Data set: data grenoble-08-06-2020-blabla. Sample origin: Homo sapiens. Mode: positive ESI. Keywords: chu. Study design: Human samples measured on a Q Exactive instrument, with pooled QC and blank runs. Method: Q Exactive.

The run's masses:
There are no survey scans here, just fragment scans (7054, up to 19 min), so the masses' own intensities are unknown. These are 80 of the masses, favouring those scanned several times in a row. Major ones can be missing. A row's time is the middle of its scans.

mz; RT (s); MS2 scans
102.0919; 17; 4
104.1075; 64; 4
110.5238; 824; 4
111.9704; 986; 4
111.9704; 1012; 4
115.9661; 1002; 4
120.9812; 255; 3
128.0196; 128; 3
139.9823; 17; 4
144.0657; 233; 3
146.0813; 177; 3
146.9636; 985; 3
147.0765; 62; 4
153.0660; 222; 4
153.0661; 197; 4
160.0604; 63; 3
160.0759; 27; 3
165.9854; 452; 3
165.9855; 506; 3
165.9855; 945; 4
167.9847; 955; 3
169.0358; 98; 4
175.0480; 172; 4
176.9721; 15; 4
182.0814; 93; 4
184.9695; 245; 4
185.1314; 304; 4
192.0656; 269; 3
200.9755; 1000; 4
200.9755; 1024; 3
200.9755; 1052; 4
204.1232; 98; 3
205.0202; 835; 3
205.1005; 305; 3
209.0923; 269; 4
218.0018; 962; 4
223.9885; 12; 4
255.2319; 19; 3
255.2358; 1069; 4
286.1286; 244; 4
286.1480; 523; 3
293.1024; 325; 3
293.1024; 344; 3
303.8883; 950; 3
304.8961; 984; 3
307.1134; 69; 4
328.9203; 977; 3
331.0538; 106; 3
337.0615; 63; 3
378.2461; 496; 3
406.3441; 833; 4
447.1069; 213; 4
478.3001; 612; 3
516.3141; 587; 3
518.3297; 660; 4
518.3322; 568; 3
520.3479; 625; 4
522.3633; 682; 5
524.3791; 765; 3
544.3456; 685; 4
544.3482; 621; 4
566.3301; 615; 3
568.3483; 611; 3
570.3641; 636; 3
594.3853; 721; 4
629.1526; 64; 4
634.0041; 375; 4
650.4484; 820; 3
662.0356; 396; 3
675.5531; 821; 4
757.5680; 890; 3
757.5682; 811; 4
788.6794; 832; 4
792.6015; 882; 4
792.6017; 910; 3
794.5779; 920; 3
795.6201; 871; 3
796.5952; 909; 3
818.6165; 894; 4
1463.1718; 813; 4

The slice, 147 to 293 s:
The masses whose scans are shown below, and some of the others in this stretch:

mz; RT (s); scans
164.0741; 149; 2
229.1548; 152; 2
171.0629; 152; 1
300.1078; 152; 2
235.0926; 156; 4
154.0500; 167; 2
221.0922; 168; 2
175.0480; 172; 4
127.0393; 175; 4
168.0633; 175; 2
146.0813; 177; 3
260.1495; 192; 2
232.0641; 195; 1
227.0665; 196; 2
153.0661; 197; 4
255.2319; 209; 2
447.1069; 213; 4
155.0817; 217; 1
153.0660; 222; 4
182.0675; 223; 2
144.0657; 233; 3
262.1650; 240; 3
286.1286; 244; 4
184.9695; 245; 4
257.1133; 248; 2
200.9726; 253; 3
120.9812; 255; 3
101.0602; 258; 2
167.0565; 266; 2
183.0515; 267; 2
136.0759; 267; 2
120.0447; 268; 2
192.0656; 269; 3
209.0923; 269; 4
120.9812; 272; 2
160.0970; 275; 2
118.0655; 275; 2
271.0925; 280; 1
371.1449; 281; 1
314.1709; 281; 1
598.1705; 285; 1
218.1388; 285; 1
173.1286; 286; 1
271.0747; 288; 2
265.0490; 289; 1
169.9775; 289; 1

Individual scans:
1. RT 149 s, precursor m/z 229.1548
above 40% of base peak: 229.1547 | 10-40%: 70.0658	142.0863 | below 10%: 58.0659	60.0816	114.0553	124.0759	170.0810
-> [M]+ of C11H21N2O3, probably Tmap, CC(C(=O)N1CCCC1C(=O)[O-])[N+](C)(C)C. Confidence 0.71. Likely class: Carboxylic acids and derivatives.
Peak formulas, by exact mass:
  229.1547 = C11H21N2O3+ (precursor)
  170.0810 = C8H12NO3+ loss of C3H9N
  142.0863 = C7H12NO2+ loss of C4H9NO
  124.0759 = C7H10NO+
  114.0553 = C5H8NO2+
  70.0658 = C4H8N+ pyrrolinium (proline/pyrrolidine immonium)
  60.0816 = C3H10N+ protonated trimethylamine
  58.0659 = C3H8N+
Ranked candidates for C11H20N2O3 [M]+:
  Tmap, CC(C(=O)N1CCCC1C(=O)[O-])[N+](C)(C)C: 71%
  other: 29%

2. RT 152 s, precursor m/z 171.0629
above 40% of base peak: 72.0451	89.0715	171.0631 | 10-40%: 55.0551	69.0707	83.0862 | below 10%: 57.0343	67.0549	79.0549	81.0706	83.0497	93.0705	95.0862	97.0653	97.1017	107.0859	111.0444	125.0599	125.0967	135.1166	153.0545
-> Likely formula C6H12O4 ([M+Na]+, ion C6H12NaO4+).

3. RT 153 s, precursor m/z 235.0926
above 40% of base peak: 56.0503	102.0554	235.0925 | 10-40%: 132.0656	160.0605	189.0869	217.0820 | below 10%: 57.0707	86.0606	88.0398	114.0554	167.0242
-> [M+H]+ of C8H14N2O6, probably Ethylenediaminetriacetic acid, O=C(O)CNCCN(CC(=O)O)CC(=O)O. Confidence 0.70. Likely class: Carboxylic acids and derivatives.
Peak formulas, by exact mass:
  235.0925 = C8H15N2O6+ (precursor)
  217.0820 = C8H13N2O5+ loss of H2O
  189.0869 = C7H13N2O4+ loss of CH2O2
  160.0605 = C6H10NO4+ (*CCN(CC(=O)O)CC(=O)O)
  132.0656 = C5H10NO3+
  114.0554 = C5H8NO2+
  102.0554 = C4H8NO2+ (*CCNCC(=O)O)
  88.0398 = C3H6NO2+
  86.0606 = C4H8NO+
  57.0707 = C4H9+
  56.0503 = C3H6N+
Ranked candidates for C8H14N2O6 [M+H]+:
  Ethylenediaminetriacetic acid, O=C(O)CNCCN(CC(=O)O)CC(=O)O: 70%
  other: 30%

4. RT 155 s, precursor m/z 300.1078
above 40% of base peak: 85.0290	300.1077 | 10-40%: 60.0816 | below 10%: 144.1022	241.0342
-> Likely formula C13H17NO7 ([M+H]+, ion C13H18NO7+). Confidence 0.95.
Peak formulas, by exact mass:
  300.1077 = C13H18NO7+ (precursor)
  241.0342 = C10H9O7+ loss of C3H9N
  144.1022 = C7H14NO2+
  85.0290 = C4H5O2+
  60.0816 = C3H10N+
Ranked candidates for C13H17NO7 [M+H]+:
  C[N+](C)(C)CC(CC(=O)[O-])OC(=O)c1ccc(C(=O)O)o1 (in silico): 20%
  other: 80%

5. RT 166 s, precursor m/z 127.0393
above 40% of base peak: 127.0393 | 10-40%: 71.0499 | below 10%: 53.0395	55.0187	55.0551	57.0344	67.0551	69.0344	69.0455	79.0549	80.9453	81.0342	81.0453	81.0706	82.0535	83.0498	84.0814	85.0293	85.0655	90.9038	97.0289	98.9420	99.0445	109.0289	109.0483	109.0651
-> Neutral losses: H2O to 109.0289, CO to 99.0445, CH2O2 to 81.0342, C2H2O3 to 53.0395. Fragments with one fitting formula: 109.0289 C6H5O2+, 99.0445 C5H7O2+, 97.0289 C5H5O2+, 83.0498 C5H7O+, 81.0453 C4H5N2+, 81.0342 C5H5O+, 79.0549 C6H7+, 69.0455 C3H5N2+.

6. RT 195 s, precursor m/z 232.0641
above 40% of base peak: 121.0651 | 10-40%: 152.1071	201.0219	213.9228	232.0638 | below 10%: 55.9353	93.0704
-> [M+H]+ of C9H13NO4S: N-Methyltyramine sulfate, CNCCc1ccc(OS(=O)(=O)O)cc1. Confidence 0.92. Likely class: Organic sulfuric acids and derivatives.
Peak formulas, by exact mass:
  232.0638 = C9H14NO4S+ (precursor)
  201.0219 = C8H9O4S+ loss of CH5N
  152.1071 = C9H14NO+ (*Oc1ccc(CCNC)cc1)
  121.0651 = C8H9O+
  93.0704 = C7H9+
Ranked candidates for C9H13NO4S [M+H]+:
  N-Methyltyramine sulfate, CNCCc1ccc(OS(=O)(=O)O)cc1: 92%
  other: 8%

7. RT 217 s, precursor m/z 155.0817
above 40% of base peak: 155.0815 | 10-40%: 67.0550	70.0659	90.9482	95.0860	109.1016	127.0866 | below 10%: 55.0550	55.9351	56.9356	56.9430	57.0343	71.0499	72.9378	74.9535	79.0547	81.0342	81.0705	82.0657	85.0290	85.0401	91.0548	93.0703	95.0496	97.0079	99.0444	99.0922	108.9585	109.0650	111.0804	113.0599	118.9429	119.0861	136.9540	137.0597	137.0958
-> Composition C7H11N2O2+; not identified further. Confidence 0.99.
Peak formulas, by exact mass:
  155.0815 = C7H11N2O2+ (precursor)
  127.0866 = C6H11N2O+ loss of CO
  113.0599 = C6H9O2+ loss of CH2N2
  99.0922 = C5H11N2+ loss of C2O2
  99.0444 = C5H7O2+ loss of C2H4N2
  95.0496 = C6H7O+ loss of CH4N2O
  85.0401 = C3H5N2O+ loss of C4H6O
  85.0290 = C4H5O2+ loss of C3H6N2
  82.0657 = C5H8N+ loss of C2H3NO2
  81.0705 = C6H9+ loss of CH2N2O2
  81.0342 = C5H5O+ loss of C2H6N2O
  79.0547 = C6H7+ loss of CH4N2O2
  71.0499 = C4H7O+ loss of C3H4N2O
  70.0659 = C4H8N+ loss of C3H3NO2
  67.0550 = C5H7+ loss of C2H4N2O2
  57.0343 = C3H5O+ loss of C4H6N2O
  55.0550 = C4H7+

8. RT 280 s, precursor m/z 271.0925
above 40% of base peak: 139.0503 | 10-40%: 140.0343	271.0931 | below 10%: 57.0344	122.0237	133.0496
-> Level 3: related to the [M+H]+ ion of 5-Methyluridine, Cc1cn(C2OC(CO)C(O)C2O)c(=O)[nH]c1=O, with +C (+12.0000 Da). So [M+H]+ of C11H14N2O6. The link is tentative.
Peak formulas, by exact mass:
  271.0931 = C11H15N2O6+ (precursor)
  139.0503 = C6H7N2O2+
  133.0496 = C5H9O4+
  122.0237 = C6H4NO2+
  57.0344 = C3H5O+

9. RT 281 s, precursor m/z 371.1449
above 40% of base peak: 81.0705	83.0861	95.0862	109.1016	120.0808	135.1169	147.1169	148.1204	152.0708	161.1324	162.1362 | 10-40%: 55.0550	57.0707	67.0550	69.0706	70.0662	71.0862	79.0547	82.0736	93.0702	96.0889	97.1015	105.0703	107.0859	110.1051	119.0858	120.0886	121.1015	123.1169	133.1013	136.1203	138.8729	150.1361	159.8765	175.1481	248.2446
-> Fragments with one fitting formula: 152.0708 C8H10NO2+, 135.1169 C10H15+, 133.1013 C10H13+, 123.1169 C9H15+, 121.1015 C9H13+, 120.0808 C8H10N+, 119.0858 C9H11+, 109.1016 C8H13+, 107.0859 C8H11+, 105.0703 C8H9+, 97.1015 C7H13+, 95.0862 C7H11+, 93.0702 C7H9+, 83.0861 C6H11+, 81.0705 C6H9+, 79.0547 C6H7+, 71.0862 C5H11+. Often a marker: 120.0808 (phenylalanine immonium); isomers are possible.

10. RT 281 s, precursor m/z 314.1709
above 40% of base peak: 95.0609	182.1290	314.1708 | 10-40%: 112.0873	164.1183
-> Likely formula C14H23N3O5 ([M+H]+, ion C14H24N3O5+). Confidence 0.97.
Peak formulas, by exact mass:
  314.1708 = C14H24N3O5+ (precursor)
  182.1290 = C9H16N3O+
  164.1183 = C9H14N3+
  112.0873 = C5H10N3+
  95.0609 = C5H7N2+

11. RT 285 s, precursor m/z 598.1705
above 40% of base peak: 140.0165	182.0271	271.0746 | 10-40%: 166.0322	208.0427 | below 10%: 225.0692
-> Formula C24H26F3N7O6S ([M+H]+), rings plus double bonds: 14. No structure assigned.

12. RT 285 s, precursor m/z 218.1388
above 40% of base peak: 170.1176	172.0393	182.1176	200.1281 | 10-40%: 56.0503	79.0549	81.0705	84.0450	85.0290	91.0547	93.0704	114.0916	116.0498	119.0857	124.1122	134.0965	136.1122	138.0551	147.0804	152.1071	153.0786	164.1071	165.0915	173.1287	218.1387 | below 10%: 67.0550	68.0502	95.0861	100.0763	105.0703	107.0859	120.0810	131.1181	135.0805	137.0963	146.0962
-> Composition C10H20NO4+; not identified further. Confidence 1.00.
Peak formulas, by exact mass:
  218.1387 = C10H20NO4+ (precursor)
  200.1281 = C10H18NO3+ loss of H2O
  182.1176 = C10H16NO2+ loss of 2 H2O
  170.1176 = C9H16NO2+ loss of CH4O2
  165.0915 = C10H13O2+ loss of 2 H2O + NH3
  164.1071 = C10H14NO+ loss of 3 H2O
  153.0786 = C8H11NO2+•
  152.1071 = C9H14NO+
  147.0804 = C10H11O+
  146.0962 = C10H12N+
  138.0551 = C7H8NO2+
  137.0963 = C9H13O+
  136.1122 = C9H14N+
  135.0805 = C9H11O+
  134.0965 = C9H12N+
  124.1122 = C8H14N+ loss of C2H6O4
  120.0810 = C8H10N+
  119.0857 = C9H11+
  116.0498 = C8H6N+
  114.0916 = C6H12NO+
  107.0859 = C8H11+
  105.0703 = C8H9+
  100.0763 = C5H10NO+
  95.0861 = C7H11+
  93.0704 = C7H9+
  91.0547 = C7H7+
  85.0290 = C4H5O2+
  84.0450 = C4H6NO+
  81.0705 = C6H9+
  79.0549 = C6H7+
  68.0502 = C4H6N+
  67.0550 = C5H7+
  56.0503 = C3H6N+

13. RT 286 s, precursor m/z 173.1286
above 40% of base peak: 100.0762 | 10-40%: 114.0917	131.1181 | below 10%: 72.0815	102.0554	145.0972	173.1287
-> Likely formula C8H16N2O2 ([M+H]+, ion C8H17N2O2+). Confidence 0.83. Likely class: Carboxylic acids and derivatives.
Peak formulas, by exact mass:
  173.1287 = C8H17N2O2+ (precursor)
  145.0972 = C6H13N2O2+ loss of C2H4
  131.1181 = C6H15N2O+ loss of C2H2O
  114.0917 = C6H12NO+ loss of C2H5NO
  102.0554 = C4H8NO2+ loss of C4H9N
  100.0762 = C5H10NO+ loss of C3H7NO
  72.0815 = C4H10N+
Ranked candidates for C8H16N2O2 [M+H]+:
  N-(3-acetamidopropyl)propanamide, CCC(=O)NCCCNC(C)=O: 18%
  other: 82%

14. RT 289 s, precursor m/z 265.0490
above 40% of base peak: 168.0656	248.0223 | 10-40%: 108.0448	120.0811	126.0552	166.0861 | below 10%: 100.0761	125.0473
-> Likely formula C8H9NO6S ([M+NH4]+, ion C8H13N2O6S+). Confidence 0.96. Likely class: Organic sulfuric acids and derivatives.
Peak formulas, by exact mass:
  248.0223 = C8H10NO6S+ loss of NH3
  168.0656 = C8H10NO3+ loss of H3NO3S
  126.0552 = C6H8NO2+
  120.0811 = C8H10N+
  108.0448 = C6H6NO+
  100.0761 = C5H10NO+
Ranked candidates for C8H9NO6S [M+NH4]+:
  (5-acetamido-2-hydroxyphenyl) hydrogen sulfate, CC(=O)Nc1ccc(O)c(OS(=O)(=O)O)c1: 17%
  CC(=O)Nc1ccc(OS(=O)(=O)O)c(O)c1 (in silico): 11%
  4-(acetylamino)-3-hydroxyphenyl hydrogen sulfate, CC(=O)Nc1ccc(OS(=O)(=O)O)cc1O: 5%
  other: 67%

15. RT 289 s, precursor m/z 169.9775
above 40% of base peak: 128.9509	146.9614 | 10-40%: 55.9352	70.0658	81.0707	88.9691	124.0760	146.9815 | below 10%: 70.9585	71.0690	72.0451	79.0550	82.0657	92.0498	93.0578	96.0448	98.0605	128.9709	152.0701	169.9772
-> Reads as iron adduct ion (FeC4H6N2O2+). Confidence 0.92.

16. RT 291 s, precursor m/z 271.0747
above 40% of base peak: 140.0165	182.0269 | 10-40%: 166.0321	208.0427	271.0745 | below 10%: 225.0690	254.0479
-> [M+H]+ of C11H14N2O4S, probably 3-(Cystein-S-yl)paracetamol, CC(=O)Nc1ccc(O)c(SCC(N)C(=O)O)c1. Confidence 0.75. Likely class: Carboxylic acids and derivatives.
Peak formulas, by exact mass:
  271.0745 = C11H15N2O4S+ (precursor)
  208.0427 = C10H10NO2S+ loss of CH5NO2
  182.0269 = C8H8NO2S+ (*Sc1cc(NC(C)=O)ccc1O)
  166.0321 = C8H8NOS+
  140.0165 = C6H6NOS+
Ranked candidates for C11H14N2O4S [M+H]+:
  3-(Cystein-S-yl)paracetamol, CC(=O)Nc1ccc(O)c(SCC(N)C(=O)O)c1: 75%
  CC(=O)Nc1ccc(O)cc1SCC(N)C(=O)O: 4%
  other: 21%

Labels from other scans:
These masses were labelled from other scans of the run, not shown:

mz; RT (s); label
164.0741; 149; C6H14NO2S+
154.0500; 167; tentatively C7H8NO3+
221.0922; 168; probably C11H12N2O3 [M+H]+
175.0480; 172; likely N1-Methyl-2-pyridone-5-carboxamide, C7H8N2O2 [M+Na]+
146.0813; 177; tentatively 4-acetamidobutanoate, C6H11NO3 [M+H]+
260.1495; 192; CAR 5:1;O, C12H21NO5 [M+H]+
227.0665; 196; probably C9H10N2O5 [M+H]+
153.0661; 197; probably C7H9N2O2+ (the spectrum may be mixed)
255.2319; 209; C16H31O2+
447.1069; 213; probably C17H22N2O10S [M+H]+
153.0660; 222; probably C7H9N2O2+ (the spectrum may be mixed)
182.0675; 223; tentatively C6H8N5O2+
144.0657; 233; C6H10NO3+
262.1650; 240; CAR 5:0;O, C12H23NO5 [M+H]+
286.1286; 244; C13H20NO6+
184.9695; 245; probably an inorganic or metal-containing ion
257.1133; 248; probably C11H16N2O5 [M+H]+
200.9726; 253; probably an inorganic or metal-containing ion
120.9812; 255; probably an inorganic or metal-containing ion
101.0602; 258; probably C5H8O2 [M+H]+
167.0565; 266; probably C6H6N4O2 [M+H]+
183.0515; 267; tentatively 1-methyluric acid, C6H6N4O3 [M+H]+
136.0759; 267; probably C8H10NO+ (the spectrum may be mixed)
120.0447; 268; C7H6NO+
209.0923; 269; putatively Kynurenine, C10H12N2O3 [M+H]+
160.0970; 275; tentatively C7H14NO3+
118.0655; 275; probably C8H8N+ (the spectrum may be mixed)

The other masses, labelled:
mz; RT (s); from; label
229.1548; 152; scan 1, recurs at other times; likely Tmap, C11H21N2O3 [M]+ (perhaps background, or a peak's tail)
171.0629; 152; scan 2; probably C6H12O4 [M+Na]+
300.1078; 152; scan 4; probably C13H17NO7 [M+H]+
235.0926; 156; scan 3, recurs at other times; likely Ethylenediaminetriacetic acid, C8H14N2O6 [M+H]+ (perhaps background, or a peak's tail)
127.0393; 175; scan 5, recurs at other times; unassigned (perhaps background, or a peak's tail)
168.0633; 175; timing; probably [M+Na]+ of the molecule that gives 146.0813 (tentatively 4-acetamidobutanoate)
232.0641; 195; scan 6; N-Methyltyramine sulfate, C9H13NO4S [M+H]+
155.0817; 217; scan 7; C7H11N2O2+
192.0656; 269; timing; probably [M+H-NH3]+ of the molecule that gives 209.0923 (putatively Kynurenine)
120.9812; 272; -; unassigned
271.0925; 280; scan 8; probably C11H14N2O6 [M+H]+
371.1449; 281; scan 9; unassigned
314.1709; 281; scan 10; probably C14H23N3O5 [M+H]+
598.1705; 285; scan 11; probably C24H26F3N7O6S [M+H]+
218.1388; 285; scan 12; C10H20NO4+
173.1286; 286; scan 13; probably C8H16N2O2 [M+H]+
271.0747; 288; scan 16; likely 3-(Cystein-S-yl)paracetamol, C11H14N2O4S [M+H]+
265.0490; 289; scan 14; probably C8H9NO6S [M+NH4]+
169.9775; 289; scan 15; probably an iron adduct ion

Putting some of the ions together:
- At 177 s, 2 masses probably come from one molecule, tentatively 4-acetamidobutanoate (C6H11NO3): 146.0813 [M+H]+ and 168.0633 [M+Na]+.
- At 269 s, 2 masses probably come from one molecule, putatively Kynurenine (C10H12N2O3): 209.0923 [M+H]+ and 192.0656 [M+H-NH3]+.